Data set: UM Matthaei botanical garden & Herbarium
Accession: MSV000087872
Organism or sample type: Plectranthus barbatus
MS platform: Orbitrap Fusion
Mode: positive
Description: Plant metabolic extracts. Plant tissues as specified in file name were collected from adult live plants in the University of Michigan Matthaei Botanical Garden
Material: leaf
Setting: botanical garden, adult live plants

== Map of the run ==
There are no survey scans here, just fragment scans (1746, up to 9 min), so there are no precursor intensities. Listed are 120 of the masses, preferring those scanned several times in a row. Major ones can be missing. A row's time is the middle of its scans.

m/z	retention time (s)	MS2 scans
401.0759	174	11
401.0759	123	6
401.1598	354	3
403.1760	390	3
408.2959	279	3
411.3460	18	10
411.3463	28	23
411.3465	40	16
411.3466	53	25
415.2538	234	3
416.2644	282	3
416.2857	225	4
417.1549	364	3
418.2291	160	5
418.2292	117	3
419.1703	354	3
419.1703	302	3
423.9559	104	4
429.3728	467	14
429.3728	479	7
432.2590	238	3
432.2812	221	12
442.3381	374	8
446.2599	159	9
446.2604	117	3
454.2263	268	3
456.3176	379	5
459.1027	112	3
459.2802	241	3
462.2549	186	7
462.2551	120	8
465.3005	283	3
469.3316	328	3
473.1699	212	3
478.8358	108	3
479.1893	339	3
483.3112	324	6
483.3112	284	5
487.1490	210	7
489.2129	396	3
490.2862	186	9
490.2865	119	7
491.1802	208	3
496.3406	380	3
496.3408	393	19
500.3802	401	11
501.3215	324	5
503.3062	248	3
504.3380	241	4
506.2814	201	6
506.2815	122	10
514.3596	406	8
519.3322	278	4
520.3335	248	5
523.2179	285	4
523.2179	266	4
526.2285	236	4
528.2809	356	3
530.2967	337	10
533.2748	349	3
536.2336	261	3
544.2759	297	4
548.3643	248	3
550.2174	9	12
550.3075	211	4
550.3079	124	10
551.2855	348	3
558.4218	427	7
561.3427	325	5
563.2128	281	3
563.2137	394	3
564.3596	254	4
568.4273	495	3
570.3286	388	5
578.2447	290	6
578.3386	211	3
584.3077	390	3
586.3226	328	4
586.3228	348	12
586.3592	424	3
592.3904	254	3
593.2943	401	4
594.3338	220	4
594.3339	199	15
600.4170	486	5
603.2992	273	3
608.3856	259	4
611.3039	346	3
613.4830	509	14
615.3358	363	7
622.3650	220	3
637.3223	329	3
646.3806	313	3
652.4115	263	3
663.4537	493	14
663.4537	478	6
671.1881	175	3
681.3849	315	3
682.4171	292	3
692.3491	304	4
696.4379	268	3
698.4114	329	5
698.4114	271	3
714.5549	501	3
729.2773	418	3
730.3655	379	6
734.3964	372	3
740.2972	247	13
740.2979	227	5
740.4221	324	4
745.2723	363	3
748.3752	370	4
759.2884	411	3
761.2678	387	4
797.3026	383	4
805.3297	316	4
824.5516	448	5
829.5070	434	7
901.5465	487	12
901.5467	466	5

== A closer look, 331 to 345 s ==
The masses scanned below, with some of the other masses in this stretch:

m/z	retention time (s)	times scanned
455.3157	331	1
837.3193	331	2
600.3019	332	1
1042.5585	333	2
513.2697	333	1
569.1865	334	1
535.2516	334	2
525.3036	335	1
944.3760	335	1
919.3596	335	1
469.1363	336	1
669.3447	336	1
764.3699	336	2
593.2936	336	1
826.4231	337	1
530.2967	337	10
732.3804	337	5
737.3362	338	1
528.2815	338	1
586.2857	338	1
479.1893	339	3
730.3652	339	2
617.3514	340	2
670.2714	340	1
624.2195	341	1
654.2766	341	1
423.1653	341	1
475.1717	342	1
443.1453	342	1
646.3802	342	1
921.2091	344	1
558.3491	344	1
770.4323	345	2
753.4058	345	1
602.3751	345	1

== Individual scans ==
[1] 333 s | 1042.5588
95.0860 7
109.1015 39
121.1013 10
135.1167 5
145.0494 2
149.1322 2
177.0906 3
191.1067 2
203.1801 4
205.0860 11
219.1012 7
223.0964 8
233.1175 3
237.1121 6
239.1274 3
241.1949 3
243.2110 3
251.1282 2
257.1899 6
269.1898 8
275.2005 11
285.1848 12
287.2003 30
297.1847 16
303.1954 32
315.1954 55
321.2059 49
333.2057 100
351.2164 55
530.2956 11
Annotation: Tentative composition C52H84NO20+. Confidence 0.53.
Peaks:
  351.2164 C20H31O5+
  333.2057 C20H29O4+
  321.2059 C19H29O4+
  315.1954 C20H27O3+
  303.1954 C19H27O3+
  297.1847 C20H25O2+
  287.2003 C19H27O2+
  285.1848 C19H25O2+
  275.2005 C18H27O2+
  269.1898 C19H25O+
  257.1899 C18H25O+
  237.1121 C13H17O4+
  223.0964 C12H15O4+
  219.1012 C13H15O3+
  205.0860 C12H13O3+
  135.1167 C10H15+
  121.1013 C9H13+
  109.1015 C8H13+
  95.0860 C7H11+

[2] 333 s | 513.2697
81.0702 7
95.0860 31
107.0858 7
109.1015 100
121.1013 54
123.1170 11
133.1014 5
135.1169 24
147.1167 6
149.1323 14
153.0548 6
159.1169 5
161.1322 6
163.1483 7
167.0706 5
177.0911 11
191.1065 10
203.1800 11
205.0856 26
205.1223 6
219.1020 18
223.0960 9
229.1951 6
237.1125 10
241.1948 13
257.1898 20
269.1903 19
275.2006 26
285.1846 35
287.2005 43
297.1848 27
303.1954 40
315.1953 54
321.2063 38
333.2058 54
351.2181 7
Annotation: Likely formula C26H40O10 ([M+H]+, ion C26H41O10+). Confidence 0.75.
Peaks:
  351.2181 C20H31O5+
  333.2058 C20H29O4+
  321.2063 C19H29O4+
  315.1953 C20H27O3+
  303.1954 C19H27O3+
  287.2005 C19H27O2+
  285.1846 C19H25O2+
  275.2006 C18H27O2+
  269.1903 C19H25O+
  257.1898 C18H25O+
  241.1948 C18H25+
  237.1125 C13H17O4+
  229.1951 C17H25+
  223.0960 C12H15O4+
  219.1020 C13H15O3+
  205.1223 C13H17O2+
  205.0856 C12H13O3+
  203.1800 C15H23+
  191.1065 C12H15O2+
  177.0911 C11H13O2+
  167.0706 C9H11O3+
  163.1483 C12H19+
  161.1322 C12H17+
  159.1169 C12H15+
  153.0548 C8H9O3+
  149.1323 C11H17+
  147.1167 C11H15+
  135.1169 C10H15+
  133.1014 C10H13+
  123.1170 C9H15+
  121.1013 C9H13+
  109.1015 C8H13+
  107.0858 C8H11+
  95.0860 C7H11+
  81.0702 C6H9+

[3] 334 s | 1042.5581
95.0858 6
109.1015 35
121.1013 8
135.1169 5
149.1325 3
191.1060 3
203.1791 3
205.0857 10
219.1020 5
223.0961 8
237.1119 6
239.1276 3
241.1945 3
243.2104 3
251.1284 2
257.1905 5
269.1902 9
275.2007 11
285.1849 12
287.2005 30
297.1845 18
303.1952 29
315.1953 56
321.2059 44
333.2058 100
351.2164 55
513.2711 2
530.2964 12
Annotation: Elutes with scan 2, and together they fit one molecule, C26H40O10, as [M+H]+ there and [2M+NH4]+ here. That would make the ion C52H84NO20+.
Peaks:
  351.2164 C20H31O5+
  333.2058 C20H29O4+
  321.2059 C19H29O4+
  315.1953 C20H27O3+
  303.1952 C19H27O3+
  297.1845 C20H25O2+
  287.2005 C19H27O2+
  285.1849 C19H25O2+
  275.2007 C18H27O2+
  269.1902 C19H25O+
  257.1905 C18H25O+
  237.1119 C13H17O4+
  223.0961 C12H15O4+
  219.1020 C13H15O3+
  205.0857 C12H13O3+
  135.1169 C10H15+
  121.1013 C9H13+
  109.1015 C8H13+
  95.0858 C7H11+

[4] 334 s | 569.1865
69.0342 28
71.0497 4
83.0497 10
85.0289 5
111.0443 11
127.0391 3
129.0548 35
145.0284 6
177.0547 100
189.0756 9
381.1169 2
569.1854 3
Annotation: Ion formula C26H33O14+; adduct and structure open. Confidence 0.99.
Peaks:
  569.1854 C26H33O14+ (precursor)
  189.0756 C8H13O5+
  177.0547 C10H9O3+
  145.0284 C9H5O2+
  129.0548 C6H9O3+
  111.0443 C6H7O2+
  85.0289 C4H5O2+
  83.0497 C5H7O+
  69.0342 C4H5O+

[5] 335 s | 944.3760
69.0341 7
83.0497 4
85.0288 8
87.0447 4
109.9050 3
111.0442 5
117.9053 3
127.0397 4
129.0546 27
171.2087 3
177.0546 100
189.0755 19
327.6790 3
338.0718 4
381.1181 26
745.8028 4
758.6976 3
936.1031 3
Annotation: Fragments with one fitting formula: 129.0546 C6H9O3+, 85.0288 C4H5O2+, 69.0341 C4H5O+. Formula: undetermined. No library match.

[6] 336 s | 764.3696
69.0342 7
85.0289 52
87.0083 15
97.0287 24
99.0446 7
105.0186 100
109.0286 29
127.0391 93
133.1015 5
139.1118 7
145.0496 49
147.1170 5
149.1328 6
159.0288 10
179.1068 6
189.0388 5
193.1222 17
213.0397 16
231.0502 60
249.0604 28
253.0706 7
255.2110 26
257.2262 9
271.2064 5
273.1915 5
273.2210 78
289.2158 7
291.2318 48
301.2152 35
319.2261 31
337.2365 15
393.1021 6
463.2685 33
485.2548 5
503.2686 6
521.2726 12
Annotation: Likely formula C35H54O17 ([M+NH4]+, ion C35H58NO17+). Confidence 0.98. Class: Prenol lipids.
Peaks:
  503.2686 C21H43O13+
  463.2685 C26H39O7+
  393.1021 C15H21O12+
  337.2365 C20H33O4+
  319.2261 C20H31O3+
  291.2318 C19H31O2+
  289.2158 C19H29O2+
  273.2210 C19H29O+
  271.2064 C19H27O+
  257.2262 C19H29+
  255.2110 C19H27+
  253.0706 C12H13O6+
  249.0604 C9H13O8+
  231.0502 C9H11O7+
  213.0397 C9H9O6+
  193.1222 C12H17O2+
  189.0388 C7H9O6+
  179.1068 C11H15O2+
  159.0288 C6H7O5+
  149.1328 C11H17+
  147.1170 C11H15+
  145.0496 C6H9O4+
  139.1118 C9H15O+
  133.1015 C10H13+
  127.0391 C6H7O3+
  109.0286 C6H5O2+
  105.0186 C3H5O4+
  99.0446 C5H7O2+
  97.0287 C5H5O2+
  87.0083 C3H3O3+
  85.0289 C4H5O2+
  69.0342 C4H5O+

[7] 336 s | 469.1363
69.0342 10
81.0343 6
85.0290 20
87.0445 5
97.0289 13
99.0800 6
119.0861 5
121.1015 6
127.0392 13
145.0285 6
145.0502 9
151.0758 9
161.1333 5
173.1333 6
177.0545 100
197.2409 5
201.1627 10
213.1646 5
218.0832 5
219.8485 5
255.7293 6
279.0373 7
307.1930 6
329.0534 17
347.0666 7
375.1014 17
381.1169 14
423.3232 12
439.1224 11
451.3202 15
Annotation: Fragments with one fitting formula: 173.1333 C13H17+, 161.1333 C12H17+, 151.0758 C9H11O2+, 127.0392 C6H7O3+, 121.1015 C9H13+, 97.0289 C5H5O2+, 87.0445 C4H7O2+, 85.0290 C4H5O2+. Formula: undetermined. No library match.

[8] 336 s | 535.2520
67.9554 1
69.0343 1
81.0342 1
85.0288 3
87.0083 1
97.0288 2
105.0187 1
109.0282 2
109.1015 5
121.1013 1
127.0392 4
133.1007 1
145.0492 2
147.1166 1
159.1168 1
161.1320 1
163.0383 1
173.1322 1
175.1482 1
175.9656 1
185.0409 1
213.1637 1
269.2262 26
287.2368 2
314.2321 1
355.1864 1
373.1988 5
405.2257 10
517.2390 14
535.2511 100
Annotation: Appears at about the same time as scan 2, and the two masses fit one molecule, C26H40O10, as [M+H]+ there and [M+Na]+ here. The ion is then C26H40NaO10+.
Peaks:
  535.2511 C26H40NaO10+ (precursor)
  405.2257 C21H34NaO6+
  373.1988 C20H30NaO5+
  287.2368 C20H31O+
  269.2262 C20H29+
  175.1482 C13H19+
  173.1322 C13H17+
  145.0492 C6H9O4+
  127.0392 C6H7O3+
  109.1015 C8H13+
  109.0282 C6H5O2+
  105.0187 C3H5O4+
  97.0288 C5H5O2+
  85.0288 C4H5O2+
  81.0342 C5H5O+

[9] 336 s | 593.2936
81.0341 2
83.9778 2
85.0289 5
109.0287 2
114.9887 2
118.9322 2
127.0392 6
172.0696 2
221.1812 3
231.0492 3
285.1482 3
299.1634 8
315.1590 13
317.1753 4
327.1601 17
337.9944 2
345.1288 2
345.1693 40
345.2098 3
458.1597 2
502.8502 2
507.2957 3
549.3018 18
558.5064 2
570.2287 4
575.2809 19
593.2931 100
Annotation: Tentative composition C29H46NaO11+. Confidence 0.57.
Peaks:
  593.2931 C29H46NaO11+ (precursor)
  507.2957 C28H43O8+ (CH3NaO3 lost)
  345.1693 C20H25O5+
  317.1753 C19H25O4+
  315.1590 C19H23O4+
  299.1634 C19H23O3+
  285.1482 C18H21O3+
  231.0492 C9H11O7+
  127.0392 C6H7O3+
  109.0287 C6H5O2+
  85.0289 C4H5O2+
  81.0341 C5H5O+

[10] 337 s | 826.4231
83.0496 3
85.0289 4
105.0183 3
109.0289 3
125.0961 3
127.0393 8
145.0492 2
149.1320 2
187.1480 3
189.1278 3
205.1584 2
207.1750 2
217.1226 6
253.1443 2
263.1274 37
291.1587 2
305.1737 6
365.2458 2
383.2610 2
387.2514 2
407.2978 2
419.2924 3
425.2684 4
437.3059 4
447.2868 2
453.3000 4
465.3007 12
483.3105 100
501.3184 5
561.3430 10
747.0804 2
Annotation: Likely formula C41H60O16 ([M+NH4]+, ion C41H64NO16+). Confidence 0.79.
Peaks:
  561.3430 C32H49O8+
  483.3105 C30H43O5+
  465.3007 C30H41O4+
  453.3000 C29H41O4+
  263.1274 C15H19O4+
  217.1226 C14H17O2+
  127.0393 C6H7O3+
  85.0289 C4H5O2+

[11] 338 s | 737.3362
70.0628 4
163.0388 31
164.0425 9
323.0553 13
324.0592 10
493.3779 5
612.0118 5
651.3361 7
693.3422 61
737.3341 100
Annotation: Ion formula C35H54NaO15+; adduct and structure open. Another ion of the same compound would help confirm this.

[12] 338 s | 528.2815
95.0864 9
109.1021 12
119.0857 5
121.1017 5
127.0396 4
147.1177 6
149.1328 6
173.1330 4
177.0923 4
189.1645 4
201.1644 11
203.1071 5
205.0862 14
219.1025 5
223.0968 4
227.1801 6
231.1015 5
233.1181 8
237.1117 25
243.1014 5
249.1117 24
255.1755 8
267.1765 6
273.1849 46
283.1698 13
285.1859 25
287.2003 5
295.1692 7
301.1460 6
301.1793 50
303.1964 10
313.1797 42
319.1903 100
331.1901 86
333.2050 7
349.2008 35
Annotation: Likely formula C26H38O10 ([M+NH4]+, ion C26H42NO10+). Confidence 0.82.
Peaks:
  349.2008 C20H29O5+
  331.1901 C20H27O4+
  319.1903 C19H27O4+
  303.1964 C19H27O3+
  301.1793 C19H25O3+
  287.2003 C19H27O2+
  285.1859 C19H25O2+
  283.1698 C19H23O2+
  273.1849 C18H25O2+
  255.1755 C18H23O+
  249.1117 C14H17O4+
  243.1014 C15H15O3+
  237.1117 C13H17O4+
  233.1181 C14H17O3+
  231.1015 C14H15O3+
  227.1801 C17H23+
  223.0968 C12H15O4+
  219.1025 C13H15O3+
  205.0862 C12H13O3+
  203.1071 C13H15O2+
  201.1644 C15H21+
  189.1645 C14H21+
  149.1328 C11H17+
  147.1177 C11H15+
  127.0396 C6H7O3+
  121.1017 C9H13+
  119.0857 C9H11+
  109.1021 C8H13+
  95.0864 C7H11+

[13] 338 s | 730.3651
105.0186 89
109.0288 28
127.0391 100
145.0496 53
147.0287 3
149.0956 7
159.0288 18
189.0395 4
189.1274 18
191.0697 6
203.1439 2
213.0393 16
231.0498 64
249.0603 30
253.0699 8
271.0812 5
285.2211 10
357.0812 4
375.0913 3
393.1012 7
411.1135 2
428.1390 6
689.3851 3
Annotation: Likely formula C35H52O15 ([M+NH4]+, ion C35H56NO15+). Confidence 0.94. Class: Prenol lipids.
Peaks:
  428.1390 C15H26NO13+
  357.0812 C15H17O10+
  285.2211 C20H29O+
  271.0812 C12H15O7+
  249.0603 C9H13O8+
  231.0498 C9H11O7+
  213.0393 C9H9O6+
  191.0697 C11H11O3+
  189.1274 C13H17O+
  189.0395 C7H9O6+
  159.0288 C6H7O5+
  149.0956 C10H13O+
  145.0496 C6H9O4+
  127.0391 C6H7O3+
  109.0288 C6H5O2+
  105.0186 C3H5O4+

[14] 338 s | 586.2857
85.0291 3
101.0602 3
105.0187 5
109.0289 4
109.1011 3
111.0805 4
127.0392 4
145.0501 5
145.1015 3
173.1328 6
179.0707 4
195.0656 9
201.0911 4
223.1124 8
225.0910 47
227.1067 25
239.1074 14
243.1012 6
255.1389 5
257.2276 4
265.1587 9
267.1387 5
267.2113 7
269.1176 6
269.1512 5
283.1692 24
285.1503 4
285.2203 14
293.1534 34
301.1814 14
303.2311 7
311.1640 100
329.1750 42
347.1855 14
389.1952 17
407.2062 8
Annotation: Likely formula C28H40O12 ([M+NH4]+, ion C28H44NO12+). Confidence 0.84. Class: Prenol lipids.
Peaks:
  407.2062 C22H31O7+
  389.1952 C22H29O6+
  347.1855 C20H27O5+
  329.1750 C20H25O4+
  311.1640 C20H23O3+
  303.2311 C20H31O2+
  293.1534 C20H21O2+
  283.1692 C19H23O2+
  269.1176 C17H17O3+
  267.2113 C20H27+
  267.1387 C18H19O2+
  265.1587 C19H21O+
  255.1389 C17H19O2+
  243.1012 C15H15O3+
  239.1074 C16H15O2+
  227.1067 C15H15O2+
  225.0910 C15H13O2+
  223.1124 C16H15O+
  201.0911 C13H13O2+
  195.0656 C10H11O4+
  179.0707 C10H11O3+
  173.1328 C13H17+
  145.0501 C6H9O4+
  127.0392 C6H7O3+
  105.0187 C3H5O4+

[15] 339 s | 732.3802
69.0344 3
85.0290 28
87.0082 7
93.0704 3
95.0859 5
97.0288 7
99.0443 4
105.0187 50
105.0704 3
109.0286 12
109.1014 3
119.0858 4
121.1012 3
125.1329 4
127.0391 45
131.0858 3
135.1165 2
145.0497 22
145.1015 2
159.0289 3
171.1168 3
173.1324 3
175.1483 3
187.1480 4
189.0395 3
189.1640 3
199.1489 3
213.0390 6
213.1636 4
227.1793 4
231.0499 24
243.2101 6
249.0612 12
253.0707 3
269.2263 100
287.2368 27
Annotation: Likely formula C35H54O15 ([M+NH4]+, ion C35H58NO15+). Confidence 0.97. Class: Prenol lipids.
Peaks:
  287.2368 C20H31O+
  269.2263 C20H29+
  249.0612 C9H13O8+
  243.2101 C18H27+
  231.0499 C9H11O7+
  227.1793 C17H23+
  213.0390 C9H9O6+
  145.0497 C6H9O4+
  127.0391 C6H7O3+
  125.1329 C9H17+
  109.0286 C6H5O2+
  105.0187 C3H5O4+
  97.0288 C5H5O2+
  95.0859 C7H11+
  87.0082 C3H3O3+
  85.0290 C4H5O2+

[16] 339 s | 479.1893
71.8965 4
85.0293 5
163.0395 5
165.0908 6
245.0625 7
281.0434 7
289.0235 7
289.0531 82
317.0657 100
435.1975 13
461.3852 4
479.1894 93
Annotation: Tentative composition C22H32NaO10+. A better scan would help confirm this.

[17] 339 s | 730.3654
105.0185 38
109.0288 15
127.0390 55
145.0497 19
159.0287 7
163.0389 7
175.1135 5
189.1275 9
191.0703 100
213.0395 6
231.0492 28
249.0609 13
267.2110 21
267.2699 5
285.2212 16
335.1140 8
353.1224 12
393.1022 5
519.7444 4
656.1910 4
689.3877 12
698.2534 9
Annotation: Tentative composition C35H56NO15+. Confidence 0.79.
Peaks:
  393.1022 C15H21O12+
  353.1224 C17H21O8+
  335.1140 C17H19O7+
  285.2212 C20H29O+
  267.2110 C20H27+
  249.0609 C9H13O8+
  231.0492 C9H11O7+
  213.0395 C9H9O6+
  191.0703 C11H11O3+
  189.1275 C13H17O+
  163.0389 C9H7O3+
  159.0287 C6H7O5+
  145.0497 C6H9O4+
  127.0390 C6H7O3+
  109.0288 C6H5O2+
  105.0185 C3H5O4+

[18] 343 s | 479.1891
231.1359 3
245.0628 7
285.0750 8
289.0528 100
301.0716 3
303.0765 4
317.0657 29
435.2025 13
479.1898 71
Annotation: Likely formula C22H32O10 ([M+Na]+, ion C22H32NaO10+). Confidence 0.95.
Peaks:
  479.1898 C22H32NaO10+ (precursor)
  289.0528 C9H14NaO9+
  245.0628 C8H14NaO7+
Possible structures for C22H32O10 [M+Na]+ (probability):
  CC1=CC(=O)CC(C)(C)C1C=CC(C)OC1OC(COC(=O)CC(=O)O)C(O)C(O)C1O (in silico), p=16%
  CC(=O)C=CC1C(C)=CC(OC2OC(COC(=O)CC(=O)O)C(O)C(O)C2O)CC1(C)C (in silico), p=3%
  not listed, p=81%

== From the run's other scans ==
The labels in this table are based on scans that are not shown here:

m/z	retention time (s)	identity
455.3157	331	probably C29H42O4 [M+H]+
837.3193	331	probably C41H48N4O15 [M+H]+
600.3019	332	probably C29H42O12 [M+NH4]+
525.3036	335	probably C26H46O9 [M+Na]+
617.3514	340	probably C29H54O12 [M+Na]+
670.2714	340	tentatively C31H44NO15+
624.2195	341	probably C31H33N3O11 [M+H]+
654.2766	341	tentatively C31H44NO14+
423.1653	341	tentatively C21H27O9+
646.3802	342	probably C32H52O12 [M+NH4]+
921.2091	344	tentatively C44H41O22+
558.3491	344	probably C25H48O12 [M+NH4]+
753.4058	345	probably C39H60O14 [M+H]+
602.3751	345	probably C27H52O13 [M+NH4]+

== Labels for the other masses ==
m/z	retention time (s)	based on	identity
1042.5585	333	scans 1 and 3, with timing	probably [2M+NH4]+ of the molecule that gives 513.2697 (C26H40O10)
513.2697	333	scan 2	probably C26H40O10 [M+H]+
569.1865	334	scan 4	C26H33O14+
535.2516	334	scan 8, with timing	probably [M+Na]+ of the molecule that gives 513.2697 (C26H40O10)
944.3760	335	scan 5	no label
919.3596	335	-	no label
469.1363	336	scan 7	no label
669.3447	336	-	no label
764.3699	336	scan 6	probably C35H54O17 [M+NH4]+
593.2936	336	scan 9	tentatively C29H46NaO11+
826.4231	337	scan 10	probably C41H60O16 [M+NH4]+
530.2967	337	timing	probably [M+NH4]+ of the molecule that gives 513.2697 (C26H40O10)
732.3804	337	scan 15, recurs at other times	probably C35H54O15 [M+NH4]+ (perhaps background, or a peak's tail)
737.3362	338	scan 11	probably C35H54NaO15+
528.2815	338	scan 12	probably C26H38O10 [M+NH4]+
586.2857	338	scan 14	probably C28H40O12 [M+NH4]+
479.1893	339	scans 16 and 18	probably C22H32O10 [M+Na]+
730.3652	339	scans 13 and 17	probably C35H52O15 [M+NH4]+
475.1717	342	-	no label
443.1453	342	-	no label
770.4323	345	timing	probably [M+NH4]+ of the molecule that gives 753.4058 (C39H60O14)

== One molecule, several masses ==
- At 333 s, 4 masses probably come from one molecule, C26H40O10: 513.2697 [M+H]+, 535.2516 [M+Na]+, 530.2967 [M+NH4]+ and 1042.5585 [2M+NH4]+.
- At 345 s, 2 masses probably come from one molecule, C39H60O14: 753.4058 [M+H]+ and 770.4323 [M+NH4]+.